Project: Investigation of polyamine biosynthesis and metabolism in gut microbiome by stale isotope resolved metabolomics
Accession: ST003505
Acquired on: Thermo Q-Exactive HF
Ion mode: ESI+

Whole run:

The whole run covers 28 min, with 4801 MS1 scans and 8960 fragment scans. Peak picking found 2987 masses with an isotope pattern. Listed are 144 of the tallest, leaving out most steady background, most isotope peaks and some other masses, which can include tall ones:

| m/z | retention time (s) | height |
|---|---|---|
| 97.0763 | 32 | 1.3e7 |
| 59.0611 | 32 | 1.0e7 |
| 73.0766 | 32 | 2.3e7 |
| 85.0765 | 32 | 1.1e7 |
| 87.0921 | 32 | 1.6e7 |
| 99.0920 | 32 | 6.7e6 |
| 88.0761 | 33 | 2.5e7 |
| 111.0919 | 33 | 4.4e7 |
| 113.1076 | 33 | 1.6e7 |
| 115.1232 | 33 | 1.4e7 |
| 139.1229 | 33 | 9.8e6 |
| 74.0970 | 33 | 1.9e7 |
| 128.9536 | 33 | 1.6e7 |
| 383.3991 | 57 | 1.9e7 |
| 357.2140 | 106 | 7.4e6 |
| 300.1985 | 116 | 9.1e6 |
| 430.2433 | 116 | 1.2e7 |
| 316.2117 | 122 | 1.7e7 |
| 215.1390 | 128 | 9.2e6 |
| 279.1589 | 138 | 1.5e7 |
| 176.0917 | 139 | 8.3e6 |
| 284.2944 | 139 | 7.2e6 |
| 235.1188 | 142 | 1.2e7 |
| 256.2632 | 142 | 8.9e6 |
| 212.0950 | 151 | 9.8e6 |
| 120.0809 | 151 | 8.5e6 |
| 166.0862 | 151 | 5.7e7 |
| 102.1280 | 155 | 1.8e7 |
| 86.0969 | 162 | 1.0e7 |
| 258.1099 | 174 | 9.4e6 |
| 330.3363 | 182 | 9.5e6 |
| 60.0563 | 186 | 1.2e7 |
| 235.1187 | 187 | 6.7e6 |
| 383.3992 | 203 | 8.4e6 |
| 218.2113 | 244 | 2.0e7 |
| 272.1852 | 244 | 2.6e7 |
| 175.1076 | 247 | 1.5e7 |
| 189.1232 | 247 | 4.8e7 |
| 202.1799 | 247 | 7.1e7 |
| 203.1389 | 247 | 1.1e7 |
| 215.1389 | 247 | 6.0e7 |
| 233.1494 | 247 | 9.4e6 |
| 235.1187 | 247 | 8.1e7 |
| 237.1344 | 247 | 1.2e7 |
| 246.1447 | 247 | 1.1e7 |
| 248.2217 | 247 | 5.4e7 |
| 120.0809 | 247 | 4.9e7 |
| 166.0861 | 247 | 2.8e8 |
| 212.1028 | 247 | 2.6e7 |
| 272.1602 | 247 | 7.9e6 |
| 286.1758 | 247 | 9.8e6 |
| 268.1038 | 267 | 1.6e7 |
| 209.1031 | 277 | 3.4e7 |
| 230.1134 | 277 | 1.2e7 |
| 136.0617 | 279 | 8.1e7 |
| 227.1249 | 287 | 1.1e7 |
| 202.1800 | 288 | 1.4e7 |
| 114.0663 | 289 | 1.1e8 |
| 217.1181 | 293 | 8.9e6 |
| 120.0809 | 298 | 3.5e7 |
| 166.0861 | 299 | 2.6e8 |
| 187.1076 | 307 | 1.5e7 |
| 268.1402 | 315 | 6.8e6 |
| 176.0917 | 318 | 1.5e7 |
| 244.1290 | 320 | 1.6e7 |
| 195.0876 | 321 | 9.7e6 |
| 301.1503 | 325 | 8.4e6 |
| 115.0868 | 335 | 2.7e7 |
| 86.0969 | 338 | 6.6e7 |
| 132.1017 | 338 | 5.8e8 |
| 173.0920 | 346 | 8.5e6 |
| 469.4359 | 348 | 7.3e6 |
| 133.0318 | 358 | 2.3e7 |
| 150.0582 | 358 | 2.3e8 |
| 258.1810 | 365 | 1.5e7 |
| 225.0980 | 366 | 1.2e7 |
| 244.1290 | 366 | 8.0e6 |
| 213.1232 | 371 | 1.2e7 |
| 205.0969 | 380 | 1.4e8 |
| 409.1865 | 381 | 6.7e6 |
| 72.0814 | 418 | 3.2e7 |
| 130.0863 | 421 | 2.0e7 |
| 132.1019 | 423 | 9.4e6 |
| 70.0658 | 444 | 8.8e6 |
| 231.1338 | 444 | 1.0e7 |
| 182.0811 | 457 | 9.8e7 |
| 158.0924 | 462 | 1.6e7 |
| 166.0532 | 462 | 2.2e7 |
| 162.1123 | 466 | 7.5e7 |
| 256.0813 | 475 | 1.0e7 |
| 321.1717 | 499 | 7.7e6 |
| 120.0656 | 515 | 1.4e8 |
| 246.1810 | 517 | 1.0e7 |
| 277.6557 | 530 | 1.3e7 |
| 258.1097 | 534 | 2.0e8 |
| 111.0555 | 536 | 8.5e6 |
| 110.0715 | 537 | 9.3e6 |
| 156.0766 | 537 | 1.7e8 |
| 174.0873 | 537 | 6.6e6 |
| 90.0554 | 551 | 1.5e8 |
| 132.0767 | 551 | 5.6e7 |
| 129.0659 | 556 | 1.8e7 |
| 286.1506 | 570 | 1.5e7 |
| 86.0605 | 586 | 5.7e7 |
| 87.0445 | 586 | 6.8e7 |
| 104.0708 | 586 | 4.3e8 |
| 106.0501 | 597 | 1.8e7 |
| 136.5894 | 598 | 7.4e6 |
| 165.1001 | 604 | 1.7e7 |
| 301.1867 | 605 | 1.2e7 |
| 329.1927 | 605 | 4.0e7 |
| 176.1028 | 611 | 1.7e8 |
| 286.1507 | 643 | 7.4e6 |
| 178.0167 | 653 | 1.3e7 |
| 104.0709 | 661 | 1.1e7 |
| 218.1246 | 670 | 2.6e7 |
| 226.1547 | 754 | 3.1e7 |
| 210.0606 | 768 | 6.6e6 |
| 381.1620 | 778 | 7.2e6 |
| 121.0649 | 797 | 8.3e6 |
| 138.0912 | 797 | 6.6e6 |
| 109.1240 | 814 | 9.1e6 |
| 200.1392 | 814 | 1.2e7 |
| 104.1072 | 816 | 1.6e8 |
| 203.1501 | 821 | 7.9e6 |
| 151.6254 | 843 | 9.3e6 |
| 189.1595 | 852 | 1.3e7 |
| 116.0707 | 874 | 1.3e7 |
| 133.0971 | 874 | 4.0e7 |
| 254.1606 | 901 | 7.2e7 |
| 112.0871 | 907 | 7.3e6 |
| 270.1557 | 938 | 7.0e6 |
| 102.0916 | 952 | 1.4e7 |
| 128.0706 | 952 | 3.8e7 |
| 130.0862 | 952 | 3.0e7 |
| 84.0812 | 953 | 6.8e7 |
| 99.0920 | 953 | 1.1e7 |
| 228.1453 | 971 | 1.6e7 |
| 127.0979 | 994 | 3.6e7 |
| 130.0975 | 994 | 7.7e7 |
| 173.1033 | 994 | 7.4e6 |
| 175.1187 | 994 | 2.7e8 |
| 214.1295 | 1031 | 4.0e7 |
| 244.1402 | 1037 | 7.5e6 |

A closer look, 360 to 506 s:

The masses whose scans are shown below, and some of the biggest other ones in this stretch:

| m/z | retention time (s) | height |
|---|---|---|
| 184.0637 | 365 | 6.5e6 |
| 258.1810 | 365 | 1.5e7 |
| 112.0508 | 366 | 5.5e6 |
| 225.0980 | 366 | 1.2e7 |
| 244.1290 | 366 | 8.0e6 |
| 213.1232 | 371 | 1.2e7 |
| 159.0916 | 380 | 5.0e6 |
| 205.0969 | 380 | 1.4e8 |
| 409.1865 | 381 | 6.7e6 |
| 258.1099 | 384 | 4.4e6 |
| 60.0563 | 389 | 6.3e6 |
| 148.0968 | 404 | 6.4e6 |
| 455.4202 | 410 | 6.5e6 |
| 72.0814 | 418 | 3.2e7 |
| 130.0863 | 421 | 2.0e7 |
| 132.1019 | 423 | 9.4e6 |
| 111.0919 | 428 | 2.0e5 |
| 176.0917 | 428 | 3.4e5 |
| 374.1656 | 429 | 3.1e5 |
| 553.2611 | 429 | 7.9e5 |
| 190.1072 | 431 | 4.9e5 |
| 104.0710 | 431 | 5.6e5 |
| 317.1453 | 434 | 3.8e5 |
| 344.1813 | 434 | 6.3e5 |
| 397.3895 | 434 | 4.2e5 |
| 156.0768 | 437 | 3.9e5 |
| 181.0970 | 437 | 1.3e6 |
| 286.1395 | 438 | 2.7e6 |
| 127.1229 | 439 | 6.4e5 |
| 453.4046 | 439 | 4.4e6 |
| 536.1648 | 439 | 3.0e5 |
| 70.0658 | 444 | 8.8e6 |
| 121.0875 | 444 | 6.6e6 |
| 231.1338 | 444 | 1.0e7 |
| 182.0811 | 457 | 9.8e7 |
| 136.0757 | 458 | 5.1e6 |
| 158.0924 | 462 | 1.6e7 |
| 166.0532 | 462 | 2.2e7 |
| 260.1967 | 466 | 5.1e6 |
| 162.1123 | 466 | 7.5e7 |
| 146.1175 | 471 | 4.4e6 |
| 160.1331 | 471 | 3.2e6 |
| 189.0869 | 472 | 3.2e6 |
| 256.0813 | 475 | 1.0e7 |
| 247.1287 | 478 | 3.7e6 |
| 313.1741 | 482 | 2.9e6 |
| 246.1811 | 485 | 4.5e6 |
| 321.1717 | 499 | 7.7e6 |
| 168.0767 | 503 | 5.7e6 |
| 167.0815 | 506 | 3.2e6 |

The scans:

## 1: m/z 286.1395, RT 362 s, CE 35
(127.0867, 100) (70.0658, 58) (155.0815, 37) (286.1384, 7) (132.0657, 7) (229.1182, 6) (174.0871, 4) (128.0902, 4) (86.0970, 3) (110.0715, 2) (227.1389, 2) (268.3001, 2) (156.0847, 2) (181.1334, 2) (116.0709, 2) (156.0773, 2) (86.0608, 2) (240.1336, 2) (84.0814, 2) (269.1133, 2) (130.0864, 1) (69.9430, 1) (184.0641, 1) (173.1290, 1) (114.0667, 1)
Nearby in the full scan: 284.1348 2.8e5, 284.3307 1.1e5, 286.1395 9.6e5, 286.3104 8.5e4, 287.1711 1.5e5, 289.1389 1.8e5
Tentatively Glycyl-prolyl-hydroxyproline, NCC(=O)N1CCCC1C(=O)N1CC(O)CC1C(=O)O or a related isomer (C12H19N3O5, [M+H]+).
Fragment ions:
- m/z 286.1384 C12H20N3O5+ (precursor)
- m/z 229.1182 C10H17N2O4+ loss of C2H3NO
- m/z 174.0871 C6H12N3O3+
- m/z 155.0815 C7H11N2O2+
- m/z 132.0657 C5H10NO3+
- m/z 127.0867 C6H11N2O+
- m/z 70.0658 C4H8N+

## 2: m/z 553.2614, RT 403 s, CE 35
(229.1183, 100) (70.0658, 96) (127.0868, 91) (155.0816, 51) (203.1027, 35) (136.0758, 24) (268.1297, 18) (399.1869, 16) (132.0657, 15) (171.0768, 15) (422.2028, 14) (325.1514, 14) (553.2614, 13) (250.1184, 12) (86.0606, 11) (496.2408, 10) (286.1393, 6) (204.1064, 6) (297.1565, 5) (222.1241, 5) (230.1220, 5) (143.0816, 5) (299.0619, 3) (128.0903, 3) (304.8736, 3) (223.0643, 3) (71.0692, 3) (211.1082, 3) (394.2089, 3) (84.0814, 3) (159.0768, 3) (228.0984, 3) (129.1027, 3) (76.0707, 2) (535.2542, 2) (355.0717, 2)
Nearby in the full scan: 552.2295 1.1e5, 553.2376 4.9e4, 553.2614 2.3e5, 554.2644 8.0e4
Tentatively NCC(=O)N1CCCC1C(=O)N1CC(O)CC1C(=O)NCC(=O)N1CCCC1C(=O)N1CC(O)CC1C(=O)O or a related isomer (C24H36N6O9, [M+H]+).
Fragment ions:
- m/z 553.2614 C24H37N6O9+ (precursor)
- m/z 496.2408 C22H34N5O8+ loss of C2H3NO
- m/z 422.2028 C16H30N4O9+•
- m/z 325.1514 C14H21N4O5+
- m/z 297.1565 C13H21N4O4+
- m/z 268.1297 C12H18N3O4+
- m/z 250.1184 C12H16N3O3+
- m/z 229.1183 C10H17N2O4+
- m/z 222.1241 C11H16N3O2+
- m/z 203.1027 C8H15N2O4+
- m/z 171.0768 C7H11N2O3+
- m/z 155.0816 C7H11N2O2+
- m/z 143.0816 C6H11N2O2+
- m/z 136.0758 C8H10NO+
- m/z 132.0657 C5H10NO3+
- m/z 127.0868 C6H11N2O+
- m/z 86.0606 C4H8NO+
- m/z 70.0658 C4H8N+
Candidates for C24H36N6O9 [M+H]+, with the chance of each:
- NCC(=O)N1CCCC1C(=O)N1CC(O)CC1C(=O)NCC(=O)N1CCCC1C(=O)N1CC(O)CC1C(=O)O: 0.37
- none of these: 0.63

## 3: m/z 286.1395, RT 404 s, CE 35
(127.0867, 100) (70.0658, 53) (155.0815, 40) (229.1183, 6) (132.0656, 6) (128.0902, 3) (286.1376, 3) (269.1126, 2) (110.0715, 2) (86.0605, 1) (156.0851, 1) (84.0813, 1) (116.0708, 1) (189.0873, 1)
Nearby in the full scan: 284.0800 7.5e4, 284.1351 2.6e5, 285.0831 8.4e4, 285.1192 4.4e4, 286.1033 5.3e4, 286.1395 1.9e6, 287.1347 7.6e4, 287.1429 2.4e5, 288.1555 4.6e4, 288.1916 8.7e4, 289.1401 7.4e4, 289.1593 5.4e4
Tentatively Glycyl-prolyl-hydroxyproline, NCC(=O)N1CCCC1C(=O)N1CC(O)CC1C(=O)O or a related isomer (C12H19N3O5, [M+H]+).
Fragment ions:
- m/z 286.1376 C12H20N3O5+ (precursor)
- m/z 229.1183 C10H17N2O4+ loss of C2H3NO
- m/z 155.0815 C7H11N2O2+
- m/z 132.0656 C5H10NO3+
- m/z 127.0867 C6H11N2O+
- m/z 70.0658 C4H8N+

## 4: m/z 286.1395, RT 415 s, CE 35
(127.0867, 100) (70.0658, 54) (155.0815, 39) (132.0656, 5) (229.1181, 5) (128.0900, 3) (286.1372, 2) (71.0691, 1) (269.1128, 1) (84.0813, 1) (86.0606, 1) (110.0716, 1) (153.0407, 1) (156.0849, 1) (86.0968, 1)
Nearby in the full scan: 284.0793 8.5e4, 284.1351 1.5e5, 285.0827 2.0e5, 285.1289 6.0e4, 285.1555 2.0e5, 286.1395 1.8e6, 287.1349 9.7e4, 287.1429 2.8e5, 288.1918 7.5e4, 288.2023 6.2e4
Composition C12H20N3O5+; not identified further.
Fragment ions:
- m/z 286.1372 C12H20N3O5+ (precursor)
- m/z 229.1181 C10H17N2O4+ loss of C2H3NO
- m/z 155.0815 C7H11N2O2+
- m/z 132.0656 C5H10NO3+
- m/z 127.0867 C6H11N2O+
- m/z 70.0658 C4H8N+

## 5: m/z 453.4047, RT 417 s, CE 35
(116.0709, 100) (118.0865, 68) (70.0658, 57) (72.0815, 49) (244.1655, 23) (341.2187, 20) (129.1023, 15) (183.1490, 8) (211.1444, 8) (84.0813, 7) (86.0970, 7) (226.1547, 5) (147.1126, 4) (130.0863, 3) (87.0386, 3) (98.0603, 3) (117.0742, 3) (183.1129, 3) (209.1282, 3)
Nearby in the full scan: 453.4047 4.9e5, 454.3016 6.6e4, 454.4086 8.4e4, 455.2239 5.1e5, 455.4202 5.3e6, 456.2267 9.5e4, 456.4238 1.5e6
Ion formula probably C27H53N2O3+. Class: Carboxylic acids and derivatives.
Fragment ions:
- m/z 211.1444 C11H19N2O2+
- m/z 183.1490 C10H19N2O+
- m/z 129.1023 C6H13N2O+
- m/z 118.0865 C5H12NO2+
- m/z 116.0709 C5H10NO2+
- m/z 86.0970 C5H12N+
- m/z 84.0813 C5H10N+
- m/z 72.0815 C4H10N+
- m/z 70.0658 C4H8N+

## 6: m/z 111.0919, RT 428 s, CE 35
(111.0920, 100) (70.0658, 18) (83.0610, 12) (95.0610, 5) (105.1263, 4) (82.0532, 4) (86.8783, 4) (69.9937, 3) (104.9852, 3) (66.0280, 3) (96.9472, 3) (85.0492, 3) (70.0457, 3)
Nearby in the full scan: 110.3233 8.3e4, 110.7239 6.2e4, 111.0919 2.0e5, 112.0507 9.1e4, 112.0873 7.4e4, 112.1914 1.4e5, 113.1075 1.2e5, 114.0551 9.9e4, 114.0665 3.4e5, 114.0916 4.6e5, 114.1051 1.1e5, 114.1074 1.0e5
Ion formula probably C6H11N2+.
Fragment ions:
- m/z 111.0920 C6H11N2+ (precursor)
- m/z 95.0610 C5H7N2+ loss of CH4
- m/z 83.0610 C4H7N2+ loss of C2H4
- m/z 70.0658 C4H8N+ loss of C2H3N

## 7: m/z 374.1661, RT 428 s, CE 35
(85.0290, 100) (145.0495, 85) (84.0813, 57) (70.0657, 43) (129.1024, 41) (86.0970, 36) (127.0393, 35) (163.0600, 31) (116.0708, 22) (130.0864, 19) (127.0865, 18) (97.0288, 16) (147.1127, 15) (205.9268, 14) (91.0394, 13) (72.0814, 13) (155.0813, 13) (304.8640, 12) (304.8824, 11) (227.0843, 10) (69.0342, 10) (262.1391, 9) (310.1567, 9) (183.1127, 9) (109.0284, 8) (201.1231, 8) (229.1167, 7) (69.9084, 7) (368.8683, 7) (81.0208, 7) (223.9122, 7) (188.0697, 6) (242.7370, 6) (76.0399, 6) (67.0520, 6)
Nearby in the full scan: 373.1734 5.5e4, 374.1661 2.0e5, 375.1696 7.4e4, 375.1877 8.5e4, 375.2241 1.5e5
Small ions: 147.1127 C6H15N2O2+, 130.0864 C6H12NO2+, 129.1024 C6H13N2O+, 127.0865 C6H11N2O+, 127.0393 C6H7O3+, 116.0708 C5H10NO2+, 109.0284 C6H5O2+, 97.0288 C5H5O2+, 91.0394 C3H7O3+, 86.0970 C5H12N+, 85.0290 C4H5O2+, 84.0813 C5H10N+, 76.0399 C2H6NO2+, 72.0814 C4H10N+, 70.0657 C4H8N+, 69.0342 C4H5O+.

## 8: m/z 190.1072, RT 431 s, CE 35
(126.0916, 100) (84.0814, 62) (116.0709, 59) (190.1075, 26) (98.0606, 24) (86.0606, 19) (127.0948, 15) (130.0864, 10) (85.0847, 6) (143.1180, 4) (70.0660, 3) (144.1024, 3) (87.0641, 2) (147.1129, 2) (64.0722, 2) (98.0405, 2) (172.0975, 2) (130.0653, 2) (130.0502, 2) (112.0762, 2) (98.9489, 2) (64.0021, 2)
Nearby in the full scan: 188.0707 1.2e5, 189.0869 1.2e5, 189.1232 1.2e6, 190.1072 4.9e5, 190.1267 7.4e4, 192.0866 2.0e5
Composition C8H16NO4+; not identified further. Class: Carboxylic acids and derivatives.
Fragment ions:
- m/z 190.1075 C8H16NO4+ (precursor)
- m/z 130.0864 C6H12NO2+ loss of C2H4O2
- m/z 126.0916 C7H12NO+ loss of CH2O2 + H2O
- m/z 116.0709 C5H10NO2+ loss of C3H6O2
- m/z 98.0606 C5H8NO+ loss of C3H8O3
- m/z 86.0606 C4H8NO+
- m/z 84.0814 C5H10N+

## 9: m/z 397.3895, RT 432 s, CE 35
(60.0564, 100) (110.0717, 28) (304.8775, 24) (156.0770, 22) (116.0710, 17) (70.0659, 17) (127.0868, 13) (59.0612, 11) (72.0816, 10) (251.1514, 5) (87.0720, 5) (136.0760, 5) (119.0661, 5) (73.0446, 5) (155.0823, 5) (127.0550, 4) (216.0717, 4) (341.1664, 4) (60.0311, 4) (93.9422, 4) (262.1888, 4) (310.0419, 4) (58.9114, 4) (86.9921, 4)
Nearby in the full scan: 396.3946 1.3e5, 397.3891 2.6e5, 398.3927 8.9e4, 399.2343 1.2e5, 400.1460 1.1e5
Small ions: 156.0770 C6H10N3O2+, 136.0760 C8H10NO+, 127.0868 C6H11N2O+, 116.0710 C5H10NO2+, 110.0717 C5H8N3+.

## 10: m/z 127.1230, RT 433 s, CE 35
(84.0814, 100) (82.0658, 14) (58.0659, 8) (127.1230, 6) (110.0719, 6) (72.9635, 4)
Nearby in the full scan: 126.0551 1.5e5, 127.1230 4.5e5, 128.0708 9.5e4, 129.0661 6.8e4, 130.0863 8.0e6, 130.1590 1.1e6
Composition C7H15N2+; not identified further.
Fragment ions:
- m/z 127.1230 C7H15N2+ (precursor)
- m/z 84.0814 C5H10N+ loss of C2H5N
- m/z 82.0658 C5H8N+ loss of C2H7N
- m/z 58.0659 C3H8N+ loss of C4H7N

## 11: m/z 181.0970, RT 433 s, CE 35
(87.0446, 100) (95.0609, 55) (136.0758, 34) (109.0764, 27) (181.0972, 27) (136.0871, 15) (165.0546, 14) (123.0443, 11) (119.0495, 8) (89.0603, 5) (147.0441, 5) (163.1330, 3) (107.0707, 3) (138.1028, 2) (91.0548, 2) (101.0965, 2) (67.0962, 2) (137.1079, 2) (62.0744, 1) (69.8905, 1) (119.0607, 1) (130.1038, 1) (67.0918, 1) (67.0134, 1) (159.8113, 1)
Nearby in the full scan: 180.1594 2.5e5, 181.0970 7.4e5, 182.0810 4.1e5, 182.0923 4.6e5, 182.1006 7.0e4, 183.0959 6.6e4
Composition C9H13N2O2+; not identified further.
Fragment ions:
- m/z 181.0972 C9H13N2O2+ (precursor)
- m/z 136.0758 C8H10NO+ loss of CH3NO
- m/z 123.0443 C7H7O2+ loss of C2H6N2
- m/z 119.0495 C8H7O+ loss of CH6N2O
- m/z 109.0764 C6H9N2+ loss of C3H4O2
- m/z 95.0609 C5H7N2+ loss of C4H6O2
- m/z 87.0446 C4H7O2+ loss of C5H6N2

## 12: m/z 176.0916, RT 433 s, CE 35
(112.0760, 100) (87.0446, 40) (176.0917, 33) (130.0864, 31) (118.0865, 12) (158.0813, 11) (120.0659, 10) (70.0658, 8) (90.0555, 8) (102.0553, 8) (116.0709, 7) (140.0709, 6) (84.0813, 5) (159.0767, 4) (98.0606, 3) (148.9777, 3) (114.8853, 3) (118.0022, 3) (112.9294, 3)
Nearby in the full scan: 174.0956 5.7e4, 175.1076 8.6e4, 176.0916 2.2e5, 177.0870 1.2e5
C7H13NO4, [M+H]+, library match (level 2). SMILES CC(NCCCC(=O)O)C(=O)O.
Fragment ions:
- m/z 176.0917 C7H14NO4+ (precursor)
- m/z 158.0813 C7H12NO3+ loss of H2O
- m/z 140.0709 C7H10NO2+ loss of 2 H2O
- m/z 130.0864 C6H12NO2+ loss of CH2O2
- m/z 112.0760 C6H10NO+ loss of CH2O2 + H2O
- m/z 90.0555 C3H8NO2+ loss of C4H6O2
- m/z 87.0446 C4H7O2+ loss of C3H7NO2
- m/z 84.0813 C5H10N+ loss of C2H4O4

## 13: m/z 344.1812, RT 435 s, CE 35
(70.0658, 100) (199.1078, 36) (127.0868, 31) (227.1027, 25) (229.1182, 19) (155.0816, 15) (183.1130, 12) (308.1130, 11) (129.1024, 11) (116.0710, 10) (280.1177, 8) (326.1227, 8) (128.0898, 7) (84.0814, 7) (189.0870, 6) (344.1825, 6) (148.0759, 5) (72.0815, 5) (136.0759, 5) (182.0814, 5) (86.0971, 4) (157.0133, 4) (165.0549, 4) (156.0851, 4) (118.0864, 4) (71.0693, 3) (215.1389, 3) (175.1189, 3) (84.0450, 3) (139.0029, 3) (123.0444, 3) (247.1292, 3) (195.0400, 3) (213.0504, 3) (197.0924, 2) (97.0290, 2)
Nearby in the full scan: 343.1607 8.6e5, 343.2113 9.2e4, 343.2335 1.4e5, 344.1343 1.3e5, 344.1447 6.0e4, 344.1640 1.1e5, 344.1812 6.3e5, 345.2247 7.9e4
Likely Pro-Glu-Val, CC(C)C(NC(=O)C(CCC(=O)O)NC(=O)C1CCCN1)C(=O)O or a close isomer (C15H25N3O6, [M+H]+).
Fragment ions:
- m/z 344.1825 C15H26N3O6+ (precursor)
- m/z 280.1177 C14H18NO5+
- m/z 229.1182 C10H17N2O4+
- m/z 227.1027 C10H15N2O4+
- m/z 199.1078 C9H15N2O3+
- m/z 189.0870 C7H13N2O4+
- m/z 183.1130 C9H15N2O2+
- m/z 182.0814 C9H12NO3+
- m/z 155.0816 C7H11N2O2+
- m/z 148.0759 C9H10NO+
- m/z 136.0759 C8H10NO+
- m/z 129.1024 C6H13N2O+
- m/z 127.0868 C6H11N2O+
- m/z 116.0710 C5H10NO2+
- m/z 86.0971 C5H12N+
- m/z 84.0814 C5H10N+
- m/z 72.0815 C4H10N+
- m/z 70.0658 C4H8N+

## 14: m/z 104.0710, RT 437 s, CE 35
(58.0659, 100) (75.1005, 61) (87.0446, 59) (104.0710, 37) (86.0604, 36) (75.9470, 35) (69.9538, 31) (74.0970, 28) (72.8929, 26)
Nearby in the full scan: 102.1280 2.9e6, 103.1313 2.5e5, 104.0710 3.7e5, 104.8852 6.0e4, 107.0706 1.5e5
Likely formula C4H9NO2 ([M+H]+, ion C4H10NO2+).
Fragment ions:
- m/z 104.0710 C4H10NO2+ (precursor)
- m/z 87.0446 C4H7O2+ loss of NH3
- m/z 86.0604 C4H8NO+ loss of H2O
- m/z 58.0659 C3H8N+ loss of CH2O2
Candidates for C4H9NO2 [M+H]+, with the chance of each:
- 3-aminoisobutanoic acid, CC(CN)C(=O)O: 0.30
- gamma-Aminobutyric acid, NCCCC(=O)O: 0.08
- none of these: 0.62

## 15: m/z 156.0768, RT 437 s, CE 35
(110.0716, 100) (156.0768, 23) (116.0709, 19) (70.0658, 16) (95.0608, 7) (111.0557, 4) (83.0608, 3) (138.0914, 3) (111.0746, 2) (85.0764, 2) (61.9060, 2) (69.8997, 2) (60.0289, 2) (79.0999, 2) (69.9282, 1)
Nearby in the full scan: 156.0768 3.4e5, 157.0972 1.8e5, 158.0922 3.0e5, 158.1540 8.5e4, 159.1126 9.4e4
Composition C6H10N3O2+; not identified further.
Fragment ions:
- m/z 156.0768 C6H10N3O2+ (precursor)
- m/z 116.0709 C5H10NO2+ loss of CN2
- m/z 110.0716 C5H8N3+ loss of CH2O2
- m/z 95.0608 C5H7N2+ loss of CH3NO2
- m/z 70.0658 C4H8N+ loss of C2H2N2O2

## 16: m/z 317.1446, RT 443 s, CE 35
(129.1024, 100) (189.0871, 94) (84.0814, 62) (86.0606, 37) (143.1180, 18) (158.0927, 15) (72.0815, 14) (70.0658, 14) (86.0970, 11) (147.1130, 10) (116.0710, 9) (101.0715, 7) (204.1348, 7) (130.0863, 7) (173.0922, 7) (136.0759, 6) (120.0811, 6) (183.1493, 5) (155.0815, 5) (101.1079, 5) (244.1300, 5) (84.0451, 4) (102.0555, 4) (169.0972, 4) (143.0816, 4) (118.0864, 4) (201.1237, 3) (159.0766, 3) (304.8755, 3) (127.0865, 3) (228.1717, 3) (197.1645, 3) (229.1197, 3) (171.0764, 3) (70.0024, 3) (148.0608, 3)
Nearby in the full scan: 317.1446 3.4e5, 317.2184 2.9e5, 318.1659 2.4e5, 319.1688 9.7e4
Small ions: 173.0922 C7H13N2O3+, 158.0927 C6H12N3O2+, 147.1130 C6H15N2O2+, 143.1180 C7H15N2O+, 136.0759 C8H10NO+, 130.0863 C6H12NO2+, 129.1024 C6H13N2O+, 120.0811 C8H10N+, 116.0710 C5H10NO2+, 101.0715 C4H9N2O+, 86.0970 C5H12N+, 86.0606 C4H8NO+, 84.0814 C5H10N+, 72.0815 C4H10N+, 70.0658 C4H8N+.

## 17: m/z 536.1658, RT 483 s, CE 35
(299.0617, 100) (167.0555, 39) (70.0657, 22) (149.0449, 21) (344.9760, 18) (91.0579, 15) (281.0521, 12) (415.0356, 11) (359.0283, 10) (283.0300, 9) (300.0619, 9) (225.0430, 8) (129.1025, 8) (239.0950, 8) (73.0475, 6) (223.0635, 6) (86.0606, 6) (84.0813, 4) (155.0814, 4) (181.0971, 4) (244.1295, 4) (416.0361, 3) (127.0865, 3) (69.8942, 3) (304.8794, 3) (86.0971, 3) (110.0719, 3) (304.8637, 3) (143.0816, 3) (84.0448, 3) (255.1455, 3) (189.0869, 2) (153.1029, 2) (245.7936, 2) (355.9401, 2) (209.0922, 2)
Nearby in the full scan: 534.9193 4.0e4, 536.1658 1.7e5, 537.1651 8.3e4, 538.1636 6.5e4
Small ions: 149.0449 C5H9O5+, 129.1025 C6H13N2O+, 86.0606 C4H8NO+, 70.0657 C4H8N+.

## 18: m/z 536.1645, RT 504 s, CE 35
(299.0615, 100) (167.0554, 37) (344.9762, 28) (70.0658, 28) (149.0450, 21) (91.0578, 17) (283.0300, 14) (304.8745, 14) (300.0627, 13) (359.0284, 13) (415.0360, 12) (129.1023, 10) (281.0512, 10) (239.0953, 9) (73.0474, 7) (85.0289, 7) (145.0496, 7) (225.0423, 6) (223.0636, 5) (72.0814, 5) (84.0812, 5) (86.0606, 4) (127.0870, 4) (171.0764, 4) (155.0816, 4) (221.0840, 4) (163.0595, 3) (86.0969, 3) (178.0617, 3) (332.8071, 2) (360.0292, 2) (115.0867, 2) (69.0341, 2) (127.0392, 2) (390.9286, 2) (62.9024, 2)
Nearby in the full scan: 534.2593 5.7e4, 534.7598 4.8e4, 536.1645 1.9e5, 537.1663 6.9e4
Small ions: 149.0450 C5H9O5+, 129.1023 C6H13N2O+, 85.0289 C4H5O2+, 70.0658 C4H8N+.

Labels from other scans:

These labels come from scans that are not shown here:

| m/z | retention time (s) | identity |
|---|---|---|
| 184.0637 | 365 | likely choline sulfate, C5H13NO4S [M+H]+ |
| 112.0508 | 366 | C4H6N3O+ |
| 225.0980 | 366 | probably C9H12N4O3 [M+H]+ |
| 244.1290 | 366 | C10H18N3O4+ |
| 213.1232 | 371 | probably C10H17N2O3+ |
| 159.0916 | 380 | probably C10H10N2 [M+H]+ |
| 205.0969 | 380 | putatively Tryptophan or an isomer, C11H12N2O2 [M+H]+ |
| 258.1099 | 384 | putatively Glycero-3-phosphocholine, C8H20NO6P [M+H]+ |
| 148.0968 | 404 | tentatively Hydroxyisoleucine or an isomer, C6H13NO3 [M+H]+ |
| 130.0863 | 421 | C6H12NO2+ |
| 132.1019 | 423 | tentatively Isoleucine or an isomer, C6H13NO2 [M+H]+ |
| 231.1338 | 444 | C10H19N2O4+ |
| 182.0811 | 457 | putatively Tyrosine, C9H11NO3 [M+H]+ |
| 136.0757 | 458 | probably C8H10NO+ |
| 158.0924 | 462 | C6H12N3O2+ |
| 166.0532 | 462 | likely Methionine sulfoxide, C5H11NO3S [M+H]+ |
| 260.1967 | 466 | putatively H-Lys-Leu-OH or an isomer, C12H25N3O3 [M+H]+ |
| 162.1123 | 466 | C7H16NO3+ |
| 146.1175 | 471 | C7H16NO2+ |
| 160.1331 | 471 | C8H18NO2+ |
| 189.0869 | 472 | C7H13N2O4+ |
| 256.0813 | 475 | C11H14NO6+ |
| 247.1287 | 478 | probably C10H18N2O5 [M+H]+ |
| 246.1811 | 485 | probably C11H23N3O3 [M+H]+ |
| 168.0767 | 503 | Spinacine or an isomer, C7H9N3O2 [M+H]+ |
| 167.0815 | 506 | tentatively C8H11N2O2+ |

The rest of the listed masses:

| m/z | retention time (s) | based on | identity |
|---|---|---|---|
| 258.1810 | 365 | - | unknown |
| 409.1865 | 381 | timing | probably [2M+H]+ of the molecule that gives 205.0969 (putatively Tryptophan or an isomer) |
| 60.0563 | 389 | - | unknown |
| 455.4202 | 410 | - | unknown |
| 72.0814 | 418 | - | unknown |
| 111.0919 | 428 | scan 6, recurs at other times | tentatively C6H11N2+ (perhaps background, or a peak's tail) |
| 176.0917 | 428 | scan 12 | putatively CC(NCCCC(=O)O)C(=O)O, C7H13NO4 [M+H]+ |
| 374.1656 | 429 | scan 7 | unknown |
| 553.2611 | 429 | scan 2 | tentatively NCC(=O)N1CCCC1C(=O)N1CC(O)CC1C(=O)NCC(=O)N1CCCC1C(=O)N1CC(O)CC1C(=O)O or an isomer, C24H36N6O9 [M+H]+ |
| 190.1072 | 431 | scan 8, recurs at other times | C8H16NO4+ (perhaps background, or a peak's tail) |
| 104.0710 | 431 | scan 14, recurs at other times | probably C4H9NO2 [M+H]+ (perhaps background, or a peak's tail) |
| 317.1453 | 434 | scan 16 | unknown |
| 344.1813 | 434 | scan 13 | likely Pro-Glu-Val or an isomer, C15H25N3O6 [M+H]+ |
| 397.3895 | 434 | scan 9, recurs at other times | unknown (perhaps background, or a peak's tail) |
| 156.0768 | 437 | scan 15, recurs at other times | C6H10N3O2+ (perhaps background, or a peak's tail) |
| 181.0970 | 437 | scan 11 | C9H13N2O2+ |
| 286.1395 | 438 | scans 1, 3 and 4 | tentatively Glycyl-prolyl-hydroxyproline or an isomer, C12H19N3O5 [M+H]+ |
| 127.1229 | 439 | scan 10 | C7H15N2+ |
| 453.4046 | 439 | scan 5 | tentatively C27H53N2O3+ |
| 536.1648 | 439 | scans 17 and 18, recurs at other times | unknown (perhaps background, or a peak's tail) |
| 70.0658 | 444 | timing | probably an in-source fragment of the molecule that gives 453.4046 (tentatively C27H53N2O3+) |
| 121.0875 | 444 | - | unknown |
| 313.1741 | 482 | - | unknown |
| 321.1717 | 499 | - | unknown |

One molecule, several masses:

- At 380 s, 2 masses probably come from one molecule, putatively Tryptophan or an isomer (C11H12N2O2): 205.0969 [M+H]+ and 409.1865 [2M+H]+.